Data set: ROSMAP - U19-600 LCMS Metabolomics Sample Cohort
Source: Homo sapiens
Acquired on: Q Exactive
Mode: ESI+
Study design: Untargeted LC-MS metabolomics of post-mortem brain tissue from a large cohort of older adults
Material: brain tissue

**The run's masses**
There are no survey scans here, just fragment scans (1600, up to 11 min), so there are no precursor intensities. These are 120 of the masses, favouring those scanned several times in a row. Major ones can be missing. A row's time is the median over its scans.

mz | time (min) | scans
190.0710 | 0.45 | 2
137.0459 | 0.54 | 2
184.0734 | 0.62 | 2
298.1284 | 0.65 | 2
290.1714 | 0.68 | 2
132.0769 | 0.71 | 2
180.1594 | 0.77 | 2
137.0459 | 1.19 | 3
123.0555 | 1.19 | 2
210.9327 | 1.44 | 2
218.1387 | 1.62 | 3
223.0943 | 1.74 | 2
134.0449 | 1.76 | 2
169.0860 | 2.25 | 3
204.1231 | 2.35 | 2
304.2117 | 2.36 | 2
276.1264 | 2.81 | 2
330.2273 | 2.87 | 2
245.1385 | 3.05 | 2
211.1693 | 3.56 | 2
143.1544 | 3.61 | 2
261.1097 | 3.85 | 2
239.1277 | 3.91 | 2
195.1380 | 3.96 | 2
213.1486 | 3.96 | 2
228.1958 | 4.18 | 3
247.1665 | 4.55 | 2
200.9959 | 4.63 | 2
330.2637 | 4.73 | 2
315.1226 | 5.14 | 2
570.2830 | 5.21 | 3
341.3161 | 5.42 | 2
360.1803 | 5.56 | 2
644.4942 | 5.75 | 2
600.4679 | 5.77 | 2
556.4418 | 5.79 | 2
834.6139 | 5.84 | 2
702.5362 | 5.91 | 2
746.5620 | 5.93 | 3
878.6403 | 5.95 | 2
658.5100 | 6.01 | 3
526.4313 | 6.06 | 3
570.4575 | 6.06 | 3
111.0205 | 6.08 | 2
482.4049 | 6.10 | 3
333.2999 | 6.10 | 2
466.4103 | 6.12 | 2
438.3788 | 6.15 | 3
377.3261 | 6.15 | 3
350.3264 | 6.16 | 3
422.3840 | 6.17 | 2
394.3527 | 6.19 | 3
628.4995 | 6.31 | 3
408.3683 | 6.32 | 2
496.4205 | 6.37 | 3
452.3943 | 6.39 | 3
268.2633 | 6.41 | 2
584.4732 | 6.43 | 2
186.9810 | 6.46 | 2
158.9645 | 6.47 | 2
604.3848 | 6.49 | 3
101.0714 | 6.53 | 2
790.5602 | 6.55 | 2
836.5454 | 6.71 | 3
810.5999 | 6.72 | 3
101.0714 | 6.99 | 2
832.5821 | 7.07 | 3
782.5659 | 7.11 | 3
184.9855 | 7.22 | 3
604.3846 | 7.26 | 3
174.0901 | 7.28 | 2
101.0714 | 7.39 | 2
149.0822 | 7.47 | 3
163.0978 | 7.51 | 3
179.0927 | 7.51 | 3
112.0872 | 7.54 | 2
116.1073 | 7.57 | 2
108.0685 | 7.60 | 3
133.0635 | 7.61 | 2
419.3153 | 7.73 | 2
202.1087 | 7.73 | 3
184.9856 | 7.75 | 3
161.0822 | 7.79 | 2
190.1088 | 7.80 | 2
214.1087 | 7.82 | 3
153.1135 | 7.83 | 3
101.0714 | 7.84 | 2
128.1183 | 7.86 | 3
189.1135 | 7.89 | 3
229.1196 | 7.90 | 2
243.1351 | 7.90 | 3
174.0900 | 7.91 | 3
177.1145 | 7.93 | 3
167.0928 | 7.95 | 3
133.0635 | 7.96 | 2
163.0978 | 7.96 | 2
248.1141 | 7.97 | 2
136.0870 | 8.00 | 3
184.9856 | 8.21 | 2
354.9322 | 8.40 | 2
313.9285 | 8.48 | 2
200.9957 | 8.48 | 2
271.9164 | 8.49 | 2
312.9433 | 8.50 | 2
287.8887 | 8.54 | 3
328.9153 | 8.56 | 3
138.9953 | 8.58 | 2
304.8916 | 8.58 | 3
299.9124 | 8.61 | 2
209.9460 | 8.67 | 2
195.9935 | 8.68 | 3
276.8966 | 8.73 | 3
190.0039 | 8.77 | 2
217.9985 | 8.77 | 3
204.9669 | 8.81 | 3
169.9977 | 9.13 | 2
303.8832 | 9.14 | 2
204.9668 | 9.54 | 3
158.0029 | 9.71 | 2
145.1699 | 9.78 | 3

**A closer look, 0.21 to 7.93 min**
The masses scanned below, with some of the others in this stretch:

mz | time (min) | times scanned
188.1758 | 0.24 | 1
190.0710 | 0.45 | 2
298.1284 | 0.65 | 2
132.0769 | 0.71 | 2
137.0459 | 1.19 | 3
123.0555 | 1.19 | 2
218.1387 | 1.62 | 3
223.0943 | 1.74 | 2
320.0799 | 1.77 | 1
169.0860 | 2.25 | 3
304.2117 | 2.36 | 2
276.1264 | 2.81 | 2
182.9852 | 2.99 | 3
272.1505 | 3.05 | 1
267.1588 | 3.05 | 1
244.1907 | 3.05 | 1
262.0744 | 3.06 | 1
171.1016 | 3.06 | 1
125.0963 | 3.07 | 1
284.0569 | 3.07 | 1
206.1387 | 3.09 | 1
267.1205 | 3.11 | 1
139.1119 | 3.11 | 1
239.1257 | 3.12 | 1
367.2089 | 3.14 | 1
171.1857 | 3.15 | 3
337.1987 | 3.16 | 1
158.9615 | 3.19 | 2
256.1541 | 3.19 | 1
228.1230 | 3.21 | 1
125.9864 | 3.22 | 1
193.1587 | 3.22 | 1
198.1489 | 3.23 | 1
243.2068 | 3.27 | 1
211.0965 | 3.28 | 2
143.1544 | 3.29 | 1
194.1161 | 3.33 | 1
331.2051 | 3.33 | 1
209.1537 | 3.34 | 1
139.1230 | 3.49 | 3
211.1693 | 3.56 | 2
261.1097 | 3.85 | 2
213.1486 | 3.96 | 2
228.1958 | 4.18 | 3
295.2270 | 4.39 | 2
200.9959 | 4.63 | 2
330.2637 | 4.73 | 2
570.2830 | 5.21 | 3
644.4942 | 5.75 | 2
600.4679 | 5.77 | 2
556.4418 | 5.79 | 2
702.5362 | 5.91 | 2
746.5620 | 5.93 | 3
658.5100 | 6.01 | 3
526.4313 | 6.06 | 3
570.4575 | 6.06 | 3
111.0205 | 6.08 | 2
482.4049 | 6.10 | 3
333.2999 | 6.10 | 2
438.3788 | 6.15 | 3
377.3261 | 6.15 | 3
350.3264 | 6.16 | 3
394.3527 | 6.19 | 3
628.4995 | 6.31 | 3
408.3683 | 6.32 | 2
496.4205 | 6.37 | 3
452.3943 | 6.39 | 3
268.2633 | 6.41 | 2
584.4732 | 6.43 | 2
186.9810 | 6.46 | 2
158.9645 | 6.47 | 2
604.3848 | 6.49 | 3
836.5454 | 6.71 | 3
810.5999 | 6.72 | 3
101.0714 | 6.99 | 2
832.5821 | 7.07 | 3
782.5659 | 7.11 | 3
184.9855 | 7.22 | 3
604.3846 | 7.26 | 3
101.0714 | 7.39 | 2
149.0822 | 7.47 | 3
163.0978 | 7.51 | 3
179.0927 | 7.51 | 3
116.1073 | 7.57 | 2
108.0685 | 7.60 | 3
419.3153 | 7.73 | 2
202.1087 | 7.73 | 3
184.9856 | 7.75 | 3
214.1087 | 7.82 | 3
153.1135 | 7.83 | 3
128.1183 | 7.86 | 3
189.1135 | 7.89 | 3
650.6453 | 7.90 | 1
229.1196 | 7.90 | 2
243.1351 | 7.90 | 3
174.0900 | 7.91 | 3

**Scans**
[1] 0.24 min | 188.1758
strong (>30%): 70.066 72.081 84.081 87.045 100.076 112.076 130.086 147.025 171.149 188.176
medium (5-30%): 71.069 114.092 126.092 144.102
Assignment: Likely formula C9H21N3O ([M+H]+, ion C9H22N3O+). (p = 0.95).
Peak formulas, by exact mass:
  188.176 C9H22N3O+ precursor
  171.149 C9H19N2O+ loss of NH3
  114.092 C6H12NO+ loss of C3H10N2
  100.076 C5H10NO+ loss of C4H12N2
  84.081 C5H10N+
  72.081 C4H10N+
  70.066 C4H8N+
Chance of each structure for C9H21N3O [M+H]+:
  0.09 N1-Acetylspermidine, CC(=O)NCCCNCCCCN
  0.06 N8-Acetylspermidine, CC(=O)NCCCCNCCCN
  0.85 not listed

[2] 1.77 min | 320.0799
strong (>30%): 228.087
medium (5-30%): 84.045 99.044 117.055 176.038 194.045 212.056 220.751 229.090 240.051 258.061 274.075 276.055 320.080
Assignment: Ion C12H18NO7S+; neutral C12H17NO7S, RDBE 5; structure open.
Peak formulas, by exact mass:
  320.080 C12H18NO7S+ precursor
  276.055 C10H14NO6S+ loss of C2H4O
  274.075 C11H16NO5S+ loss of CH2O2
  258.061 C10H12NO7+ loss of C2H6S
  240.051 C10H10NO6+
  228.087 C10H14NO5+ loss of C2H4O2S
  212.056 C9H10NO5+
  194.045 C9H8NO4+
  176.038 C6H10NO3S+
  117.055 C5H9O3+
  99.044 C5H7O2+
  84.045 C4H6NO+

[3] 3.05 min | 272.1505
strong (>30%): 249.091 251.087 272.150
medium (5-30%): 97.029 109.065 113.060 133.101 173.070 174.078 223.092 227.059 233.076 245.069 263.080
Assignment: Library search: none. No formula scored well. Fragments with one fitting formula: 174.078 C8H8N5+, 133.101 C10H13+, 113.060 C6H9O2+, 109.065 C7H9O+, 97.029 C5H5O2+.

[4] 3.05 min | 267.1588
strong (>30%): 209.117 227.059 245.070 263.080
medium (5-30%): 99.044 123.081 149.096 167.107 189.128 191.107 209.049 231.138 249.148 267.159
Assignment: Ion formula C15H23O4+; adduct and structure open. Some main peaks are unassigned, so the spectrum may be mixed.

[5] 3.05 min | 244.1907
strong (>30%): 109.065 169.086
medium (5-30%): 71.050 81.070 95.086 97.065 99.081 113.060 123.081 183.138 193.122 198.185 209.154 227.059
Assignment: Ion formula C13H26NO3+; adduct and structure open. (p = 0.99).
Peak formulas, by exact mass:
  209.154 C13H21O2+ loss of H2O + NH3
  198.185 C12H24NO+ loss of CH2O2
  183.138 C11H19O2+ loss of C2H7NO
  123.081 C8H11O+
  113.060 C6H9O2+
  109.065 C7H9O+
  99.081 C6H11O+
  97.065 C6H9O+
  95.086 C7H11+
  81.070 C6H9+
  71.050 C4H7O+

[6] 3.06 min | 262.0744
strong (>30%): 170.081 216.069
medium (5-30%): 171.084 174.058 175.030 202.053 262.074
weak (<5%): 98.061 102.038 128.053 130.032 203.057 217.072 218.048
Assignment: Ion formula C10H16NO5S+; adduct and structure open. (p = 0.97). Likely class: Carboxylic acids and derivatives.
Peak formulas, by exact mass:
  262.074 C10H16NO5S+ precursor
  216.069 C9H14NO3S+ loss of CH2O2
  202.053 C8H12NO3S+ loss of C2H4O2
  174.058 C7H12NO2S+ loss of C3H4O3
  170.081 C8H12NO3+ loss of C2H4O2S
Chance of each structure for C10H17NO6S [M+H-H2O]+:
  0.06 O=C(O)CCCC(NC(CCS)C(=O)O)C(=O)O
  0.04 CSCCC(NC(CCC(=O)O)C(=O)O)C(=O)O
  0.90 not listed

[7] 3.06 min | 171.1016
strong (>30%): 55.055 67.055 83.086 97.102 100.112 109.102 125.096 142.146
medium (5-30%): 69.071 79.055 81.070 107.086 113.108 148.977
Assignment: Likely formula C9H14O3 ([M+H]+, ion C9H15O3+). (p = 0.75).
Peak formulas, by exact mass:
  125.096 C8H13O+ loss of CH2O2
  109.102 C8H13+ loss of CH2O3
  107.086 C8H11+ loss of CH2O2 + H2O
  97.102 C7H13+ loss of C2H2O3
  83.086 C6H11+ loss of C3H4O3
  81.070 C6H9+ loss of C3H6O3
  79.055 C6H7+ loss of C3H8O3
  69.071 C5H9+
  67.055 C5H7+
  55.055 C4H7+

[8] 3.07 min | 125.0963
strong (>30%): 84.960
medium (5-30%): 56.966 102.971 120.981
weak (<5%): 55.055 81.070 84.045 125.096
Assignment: Tentative composition C8H13O+. This scan alone may not settle the call. Some main peaks are unassigned, so the spectrum may be mixed.

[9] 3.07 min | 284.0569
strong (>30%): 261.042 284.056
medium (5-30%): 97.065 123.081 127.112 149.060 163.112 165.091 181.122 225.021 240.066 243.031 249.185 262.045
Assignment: Ion formula C10H15NNaO5S+; adduct and structure open. Another ion of the same compound would help confirm this.

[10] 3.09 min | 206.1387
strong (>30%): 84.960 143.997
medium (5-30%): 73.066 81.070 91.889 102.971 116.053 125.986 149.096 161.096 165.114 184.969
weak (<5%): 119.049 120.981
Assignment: Ion formula C9H20NO4+; adduct and structure open. Some main peaks are unassigned, so the spectrum may be mixed.

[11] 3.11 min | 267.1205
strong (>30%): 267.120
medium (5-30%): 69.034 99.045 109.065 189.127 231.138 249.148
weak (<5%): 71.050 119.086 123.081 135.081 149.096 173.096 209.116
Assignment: Tentative composition C12H20NaO5+. (p = 0.56).
Peak formulas, by exact mass:
  267.120 C12H20NaO5+ precursor
  209.116 C10H18NaO3+ loss of C2H2O2
  173.096 C12H13O+
  149.096 C10H13O+
  135.081 C9H11O+
  123.081 C8H11O+
  119.086 C9H11+
  109.065 C7H9O+
  99.045 C5H7O2+
  71.050 C4H7O+
  69.034 C4H5O+

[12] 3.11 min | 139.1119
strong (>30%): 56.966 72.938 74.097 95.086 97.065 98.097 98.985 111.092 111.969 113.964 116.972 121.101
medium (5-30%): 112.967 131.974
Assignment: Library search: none. No formula scored well. Losses from the precursor: H2O to 121.101, C3H6 to 97.065. Fragments with one fitting formula: 121.101 C9H13+, 111.092 C6H11N2+, 98.097 C6H12N+, 97.065 C6H9O+, 95.086 C7H11+.

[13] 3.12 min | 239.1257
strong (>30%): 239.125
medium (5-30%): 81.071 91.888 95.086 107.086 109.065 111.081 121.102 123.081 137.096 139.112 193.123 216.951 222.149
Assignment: Tentative composition C11H20NaO4+. The call may need more than this one scan. (p = 0.53).
Peak formulas, by exact mass:
  239.125 C11H20NaO4+ precursor
  139.112 C9H15O+
  137.096 C9H13O+
  123.081 C8H11O+
  121.102 C9H13+
  111.081 C7H11O+
  109.065 C7H9O+
  107.086 C8H11+
  95.086 C7H11+
  81.071 C6H9+

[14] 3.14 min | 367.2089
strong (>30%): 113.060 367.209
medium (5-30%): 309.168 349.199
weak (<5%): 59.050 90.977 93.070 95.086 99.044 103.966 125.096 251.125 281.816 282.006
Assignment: Tentative composition C18H32NaO6+. (p = 0.60).
Peak formulas, by exact mass:
  367.209 C18H32NaO6+ precursor
  349.199 C18H30NaO5+ loss of H2O
  309.168 C15H26NaO5+ loss of C3H6O
  251.125 C12H20NaO4+
  125.096 C8H13O+
  113.060 C6H9O2+
  99.044 C5H7O2+
  95.086 C7H11+
  93.070 C7H9+
  59.050 C3H7O+

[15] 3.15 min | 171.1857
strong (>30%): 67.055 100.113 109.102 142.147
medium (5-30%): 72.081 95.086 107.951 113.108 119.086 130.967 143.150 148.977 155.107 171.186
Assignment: Likely formula C10H22N2 ([M+H]+, ion C10H23N2+). (p = 0.84).
Peak formulas, by exact mass:
  171.186 C10H23N2+ precursor
  113.108 C6H13N2+ loss of C4H10
  100.113 C6H14N+ loss of C4H9N
  72.081 C4H10N+ loss of C6H13N
  67.055 C5H7+

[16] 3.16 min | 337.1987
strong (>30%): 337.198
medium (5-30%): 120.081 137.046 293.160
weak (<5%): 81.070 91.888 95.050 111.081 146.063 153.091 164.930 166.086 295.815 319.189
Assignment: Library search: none. No formula scored well. Losses from the precursor: H2O to 319.189. Fragments with one fitting formula: 137.046 C5H5N4O+, 120.081 C8H10N+, 111.081 C7H11O+, 95.050 C6H7O+, 81.070 C6H9+. Often a marker: 120.081 (phenylalanine immonium); isomers are possible.

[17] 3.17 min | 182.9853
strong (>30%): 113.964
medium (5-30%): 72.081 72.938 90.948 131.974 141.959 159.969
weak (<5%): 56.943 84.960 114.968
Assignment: Reads as inorganic or metal-containing ion. (p = 0.80)

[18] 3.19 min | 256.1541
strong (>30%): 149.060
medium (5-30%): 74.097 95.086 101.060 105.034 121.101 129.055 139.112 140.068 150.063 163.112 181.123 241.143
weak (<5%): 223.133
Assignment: Tentative composition C13H22NO4+. (p = 0.84). Likely class: Benzene and substituted derivatives.
Peak formulas, by exact mass:
  181.123 C11H17O2+ loss of C2H5NO2
  163.112 C11H15O+ loss of C2H7NO3
  139.112 C9H15O+
  129.055 C6H9O3+
  121.101 C9H13+
  105.034 C7H5O+
  101.060 C5H9O2+
  95.086 C7H11+

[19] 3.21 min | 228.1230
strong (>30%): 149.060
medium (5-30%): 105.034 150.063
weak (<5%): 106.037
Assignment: Likely 2-(2-Hydroxyethoxy)ethyl benzoate, O=C(OCCOCCO)c1ccccc1 (C11H14O4, [M+NH4]+). (p = 0.82). Likely class: Benzene and substituted derivatives.
Peak formulas, by exact mass:
  149.060 C9H9O2+
  105.034 C7H5O+ benzoyl
Chance of each structure for C11H14O4 [M+NH4]+:
  0.82 2-(2-Hydroxyethoxy)ethyl benzoate, O=C(OCCOCCO)c1ccccc1
  0.18 not listed

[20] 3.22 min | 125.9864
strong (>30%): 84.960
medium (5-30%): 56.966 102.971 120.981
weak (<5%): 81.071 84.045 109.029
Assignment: Probably not a sample metabolite as such: calcium adduct ion, CaC3H4NO2+. (p = 0.65)

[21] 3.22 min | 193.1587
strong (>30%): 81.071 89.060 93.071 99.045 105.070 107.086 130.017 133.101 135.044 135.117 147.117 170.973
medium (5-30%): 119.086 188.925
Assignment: Likely formula C13H20O ([M+H]+, ion C13H21O+). (p = 0.74).
Peak formulas, by exact mass:
  147.117 C11H15+ loss of C2H6O
  135.117 C10H15+ loss of C3H6O
  133.101 C10H13+ loss of C3H8O
  119.086 C9H11+ loss of C4H10O
  107.086 C8H11+ loss of C5H10O
  105.070 C8H9+ loss of C5H12O
  93.071 C7H9+
  81.071 C6H9+

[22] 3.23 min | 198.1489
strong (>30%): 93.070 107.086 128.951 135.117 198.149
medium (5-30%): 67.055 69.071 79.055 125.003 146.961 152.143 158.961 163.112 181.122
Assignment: Tentative composition C11H20NO2+. (p = 0.88).
Peak formulas, by exact mass:
  198.149 C11H20NO2+ precursor
  181.122 C11H17O2+ loss of NH3
  163.112 C11H15O+ loss of H2O + NH3
  152.143 C10H18N+ loss of CH2O2
  135.117 C10H15+ loss of CH5NO2
  107.086 C8H11+ loss of C3H9NO2
  93.070 C7H9+
  79.055 C6H7+
  69.071 C5H9+
  67.055 C5H7+

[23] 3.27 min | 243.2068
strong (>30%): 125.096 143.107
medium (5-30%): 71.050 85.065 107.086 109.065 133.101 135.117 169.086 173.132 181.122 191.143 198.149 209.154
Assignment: Tentative composition C13H27N2O2+. The call may need more than this one scan. (p = 0.69).
Peak formulas, by exact mass:
  198.149 C11H20NO2+ loss of C2H7N
  143.107 C8H15O2+
  135.117 C10H15+
  133.101 C10H13+
  125.096 C8H13O+
  109.065 C7H9O+
  107.086 C8H11+
  85.065 C5H9O+
  71.050 C4H7O+

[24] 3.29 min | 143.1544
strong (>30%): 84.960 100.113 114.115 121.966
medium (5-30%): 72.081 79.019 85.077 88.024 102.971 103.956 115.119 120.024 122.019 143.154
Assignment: Likely formula C8H18N2 ([M+H]+, ion C8H19N2+). (p = 0.73).
Peak formulas, by exact mass:
  143.154 C8H19N2+ precursor
  100.113 C6H14N+ loss of C2H5N
  85.077 C4H9N2+ loss of C4H10
  72.081 C4H10N+ loss of C4H9N

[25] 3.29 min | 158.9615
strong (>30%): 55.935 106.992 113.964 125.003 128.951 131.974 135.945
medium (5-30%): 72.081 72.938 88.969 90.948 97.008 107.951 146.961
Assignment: Reads as salt cluster ion. (p = 0.80)

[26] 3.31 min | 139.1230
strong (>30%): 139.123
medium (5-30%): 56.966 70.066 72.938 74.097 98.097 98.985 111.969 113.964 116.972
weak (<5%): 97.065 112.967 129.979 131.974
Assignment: Tentative composition C8H15N2+. The call may need more than this one scan.

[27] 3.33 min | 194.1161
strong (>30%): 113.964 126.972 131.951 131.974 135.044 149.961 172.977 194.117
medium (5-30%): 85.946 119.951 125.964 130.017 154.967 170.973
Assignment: Reads as inorganic or metal-containing ion. (p = 0.80)

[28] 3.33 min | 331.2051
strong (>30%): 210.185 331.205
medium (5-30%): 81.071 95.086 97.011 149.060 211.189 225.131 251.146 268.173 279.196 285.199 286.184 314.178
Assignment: Ion formula C16H31N2O3S+; adduct and structure open. (p = 0.96). Likely class: Carboxylic acids and derivatives.
Peak formulas, by exact mass:
  331.205 C16H31N2O3S+ precursor
  286.184 C15H28NO2S+ loss of CH3NO
  268.173 C15H26NOS+ loss of CH5NO2
  251.146 C15H23OS+
  225.131 C13H21OS+
  210.185 C13H24NO+
  149.060 C9H9O2+
  97.011 C5H5S+
  95.086 C7H11+
  81.071 C6H9+

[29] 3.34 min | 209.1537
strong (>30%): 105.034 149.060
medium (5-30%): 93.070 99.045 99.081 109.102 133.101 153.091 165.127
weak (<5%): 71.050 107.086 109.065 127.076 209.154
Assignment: Likely formula C13H20O2 ([M+H]+, ion C13H21O2+). Some main peaks are unassigned, so the spectrum may be mixed.

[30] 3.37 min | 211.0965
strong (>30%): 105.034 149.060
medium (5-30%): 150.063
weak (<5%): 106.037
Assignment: Appears at about the same time as scan 19, and the two masses fit one molecule, C11H14O4, as [M+NH4]+ there and [M+H]+ here. Likely 2-(2-Hydroxyethoxy)ethyl benzoate, O=C(OCCOCCO)c1ccccc1 (C11H14O4, [M+H]+). (p = 0.76). Likely class: Benzene and substituted derivatives.
Peak formulas, by exact mass:
  149.060 C9H9O2+ loss of C2H6O2
  105.034 C7H5O+ benzoyl
Chance of each structure for C11H14O4 [M+H]+:
  0.76 2-(2-Hydroxyethoxy)ethyl benzoate, O=C(OCCOCCO)c1ccccc1
  0.24 not listed

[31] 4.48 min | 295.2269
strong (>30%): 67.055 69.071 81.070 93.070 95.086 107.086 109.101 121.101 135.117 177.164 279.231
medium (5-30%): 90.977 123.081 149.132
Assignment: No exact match. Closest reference: FA 18:2;O ([M+H]+ 297.2424), shifted by -2.0157 (-H2). Likely C18H30O3, observed as [M+H]+. Treat the relationship as a lead only.
Peak formulas, by exact mass:
  149.132 C11H17+
  135.117 C10H15+
  123.081 C8H11O+
  121.101 C9H13+
  109.101 C8H13+
  107.086 C8H11+
  95.086 C7H11+
  93.070 C7H9+
  81.070 C6H9+
  69.071 C5H9+
  67.055 C5H7+

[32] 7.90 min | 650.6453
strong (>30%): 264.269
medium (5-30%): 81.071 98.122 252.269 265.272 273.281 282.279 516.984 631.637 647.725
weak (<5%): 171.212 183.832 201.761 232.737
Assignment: [M+H]+ of Cer 18:1;O2/24:0, C42H83NO3 (rule-based lipid annotation).
Peak formulas, by exact mass:
  282.279 C18H36NO+
  264.269 C18H34N+
  252.269 C17H34N+
  171.212 C12H27+
  81.071 C6H9+

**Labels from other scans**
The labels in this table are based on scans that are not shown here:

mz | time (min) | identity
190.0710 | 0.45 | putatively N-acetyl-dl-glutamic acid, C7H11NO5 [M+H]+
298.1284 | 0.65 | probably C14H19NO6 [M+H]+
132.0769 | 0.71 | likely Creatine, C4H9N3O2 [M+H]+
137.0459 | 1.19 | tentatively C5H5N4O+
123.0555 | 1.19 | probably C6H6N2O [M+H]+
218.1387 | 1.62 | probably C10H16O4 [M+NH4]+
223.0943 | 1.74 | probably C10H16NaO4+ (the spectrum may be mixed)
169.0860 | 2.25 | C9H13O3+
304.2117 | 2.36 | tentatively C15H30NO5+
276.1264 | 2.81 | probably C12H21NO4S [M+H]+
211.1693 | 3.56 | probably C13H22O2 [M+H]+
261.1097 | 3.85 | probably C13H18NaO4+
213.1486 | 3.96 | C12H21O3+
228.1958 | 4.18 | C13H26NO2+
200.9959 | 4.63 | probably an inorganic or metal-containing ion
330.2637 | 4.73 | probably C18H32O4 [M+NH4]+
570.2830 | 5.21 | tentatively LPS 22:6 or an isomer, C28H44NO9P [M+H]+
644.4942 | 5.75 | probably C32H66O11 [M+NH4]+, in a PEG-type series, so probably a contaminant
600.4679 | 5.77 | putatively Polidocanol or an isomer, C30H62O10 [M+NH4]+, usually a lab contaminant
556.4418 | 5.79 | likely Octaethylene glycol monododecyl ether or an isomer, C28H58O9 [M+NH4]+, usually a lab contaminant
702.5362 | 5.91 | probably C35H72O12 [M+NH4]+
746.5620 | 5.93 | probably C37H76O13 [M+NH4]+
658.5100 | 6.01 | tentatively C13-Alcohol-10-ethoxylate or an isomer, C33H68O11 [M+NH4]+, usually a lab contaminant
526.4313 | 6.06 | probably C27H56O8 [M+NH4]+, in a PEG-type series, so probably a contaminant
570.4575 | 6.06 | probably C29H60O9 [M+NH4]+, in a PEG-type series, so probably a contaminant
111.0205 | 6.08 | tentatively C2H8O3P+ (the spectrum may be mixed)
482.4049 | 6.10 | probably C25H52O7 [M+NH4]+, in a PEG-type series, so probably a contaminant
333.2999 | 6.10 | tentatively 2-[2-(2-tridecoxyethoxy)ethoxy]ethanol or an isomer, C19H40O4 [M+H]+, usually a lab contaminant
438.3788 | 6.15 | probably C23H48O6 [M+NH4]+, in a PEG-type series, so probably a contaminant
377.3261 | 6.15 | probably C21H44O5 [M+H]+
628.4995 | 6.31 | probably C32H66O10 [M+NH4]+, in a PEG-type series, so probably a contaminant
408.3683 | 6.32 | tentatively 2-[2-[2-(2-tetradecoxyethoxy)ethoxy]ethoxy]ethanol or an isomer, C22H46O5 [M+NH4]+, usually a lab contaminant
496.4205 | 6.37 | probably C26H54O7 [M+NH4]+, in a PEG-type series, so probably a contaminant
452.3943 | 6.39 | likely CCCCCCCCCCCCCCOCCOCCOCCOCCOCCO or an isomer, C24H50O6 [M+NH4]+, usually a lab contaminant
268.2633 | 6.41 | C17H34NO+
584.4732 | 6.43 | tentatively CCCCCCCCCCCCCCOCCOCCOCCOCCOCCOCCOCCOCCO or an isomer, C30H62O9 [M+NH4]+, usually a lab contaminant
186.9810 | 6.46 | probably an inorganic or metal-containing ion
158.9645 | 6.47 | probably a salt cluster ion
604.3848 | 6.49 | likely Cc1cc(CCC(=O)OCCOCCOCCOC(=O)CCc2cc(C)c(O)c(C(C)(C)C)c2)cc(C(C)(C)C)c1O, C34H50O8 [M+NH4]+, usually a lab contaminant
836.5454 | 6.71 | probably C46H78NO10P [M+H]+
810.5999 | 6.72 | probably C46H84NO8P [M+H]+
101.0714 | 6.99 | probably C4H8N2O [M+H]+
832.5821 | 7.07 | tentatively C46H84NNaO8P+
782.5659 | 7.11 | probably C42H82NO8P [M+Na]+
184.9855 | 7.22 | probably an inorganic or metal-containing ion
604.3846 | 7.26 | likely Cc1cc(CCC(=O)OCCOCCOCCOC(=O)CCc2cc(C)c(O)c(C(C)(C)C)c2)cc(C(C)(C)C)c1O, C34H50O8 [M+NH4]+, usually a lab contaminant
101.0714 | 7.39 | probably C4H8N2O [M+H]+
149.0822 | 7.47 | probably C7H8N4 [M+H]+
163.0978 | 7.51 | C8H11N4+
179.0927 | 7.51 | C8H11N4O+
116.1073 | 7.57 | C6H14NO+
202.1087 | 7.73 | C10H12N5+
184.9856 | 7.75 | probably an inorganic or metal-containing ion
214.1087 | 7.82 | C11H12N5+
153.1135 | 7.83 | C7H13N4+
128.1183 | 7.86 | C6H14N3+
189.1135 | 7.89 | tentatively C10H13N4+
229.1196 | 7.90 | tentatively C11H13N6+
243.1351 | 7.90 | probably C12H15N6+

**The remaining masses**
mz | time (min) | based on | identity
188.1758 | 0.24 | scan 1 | probably C9H21N3O [M+H]+
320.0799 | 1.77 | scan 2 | C12H18NO7S+
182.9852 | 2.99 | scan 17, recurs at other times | probably an inorganic or metal-containing ion (perhaps background, or a peak's tail)
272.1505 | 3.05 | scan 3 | not assigned
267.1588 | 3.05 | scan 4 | probably C15H23O4+ (the spectrum may be mixed)
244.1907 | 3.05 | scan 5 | C13H26NO3+
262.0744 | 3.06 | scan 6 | C10H16NO5S+
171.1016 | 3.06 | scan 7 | probably C9H14O3 [M+H]+
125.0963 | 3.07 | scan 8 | tentatively C8H13O+ (the spectrum may be mixed)
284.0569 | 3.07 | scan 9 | probably C10H15NNaO5S+
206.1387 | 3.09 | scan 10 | probably C9H20NO4+ (the spectrum may be mixed)
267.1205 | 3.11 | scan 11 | tentatively C12H20NaO5+
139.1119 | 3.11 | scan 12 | not assigned
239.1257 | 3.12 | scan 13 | tentatively C11H20NaO4+
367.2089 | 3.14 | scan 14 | tentatively C18H32NaO6+
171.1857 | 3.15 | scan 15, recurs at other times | probably C10H22N2 [M+H]+ (perhaps background, or a peak's tail)
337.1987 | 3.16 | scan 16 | not assigned
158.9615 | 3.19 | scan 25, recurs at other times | probably a salt cluster ion (perhaps background, or a peak's tail)
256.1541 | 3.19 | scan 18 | tentatively C13H22NO4+
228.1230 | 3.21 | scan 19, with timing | probably [M+NH4]+ of the molecule that gives 211.0965 (likely 2-(2-Hydroxyethoxy)ethyl benzoate), usually a lab contaminant
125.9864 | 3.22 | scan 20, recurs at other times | probably a calcium adduct ion (perhaps background, or a peak's tail)
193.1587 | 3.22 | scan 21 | probably C13H20O [M+H]+
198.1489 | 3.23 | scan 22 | tentatively C11H20NO2+
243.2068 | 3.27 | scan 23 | tentatively C13H27N2O2+
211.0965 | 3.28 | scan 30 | likely 2-(2-Hydroxyethoxy)ethyl benzoate, C11H14O4 [M+H]+, usually a lab contaminant
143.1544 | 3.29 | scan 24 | probably C8H18N2 [M+H]+
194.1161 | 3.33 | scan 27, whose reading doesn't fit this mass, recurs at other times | not assigned (perhaps background, or a peak's tail)
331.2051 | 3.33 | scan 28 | C16H31N2O3S+
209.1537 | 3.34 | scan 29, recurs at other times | probably C13H20O2 [M+H]+ (the spectrum may be mixed) (perhaps background, or a peak's tail)
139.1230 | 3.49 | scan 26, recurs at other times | tentatively C8H15N2+ (perhaps background, or a peak's tail)
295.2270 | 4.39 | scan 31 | probably C18H30O3 [M+H]+
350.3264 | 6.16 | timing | probably [M+NH4]+ of the molecule that gives 333.2999 (tentatively 2-[2-(2-tridecoxyethoxy)ethoxy]ethanol or an isomer), usually a lab contaminant
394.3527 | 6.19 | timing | probably [M+NH4]+ of the molecule that gives 377.3261 (C21H44O5)
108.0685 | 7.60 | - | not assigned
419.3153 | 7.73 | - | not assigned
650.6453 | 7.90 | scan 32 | Cer 18:1;O2/24:0, C42H83NO3 [M+H]+
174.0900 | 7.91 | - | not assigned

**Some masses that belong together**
- At 3.28 min, 2 masses probably come from one molecule, likely 2-(2-Hydroxyethoxy)ethyl benzoate (C11H14O4), usually a lab contaminant: 211.0965 [M+H]+ and 228.1230 [M+NH4]+.
- At 6.10 min, 2 masses probably come from one molecule, tentatively 2-[2-(2-tridecoxyethoxy)ethoxy]ethanol or an isomer (C19H40O4), usually a lab contaminant: 333.2999 [M+H]+ and 350.3264 [M+NH4]+.
- At 6.15 min, 2 masses probably come from one molecule, C21H44O5: 377.3261 [M+H]+ and 394.3527 [M+NH4]+.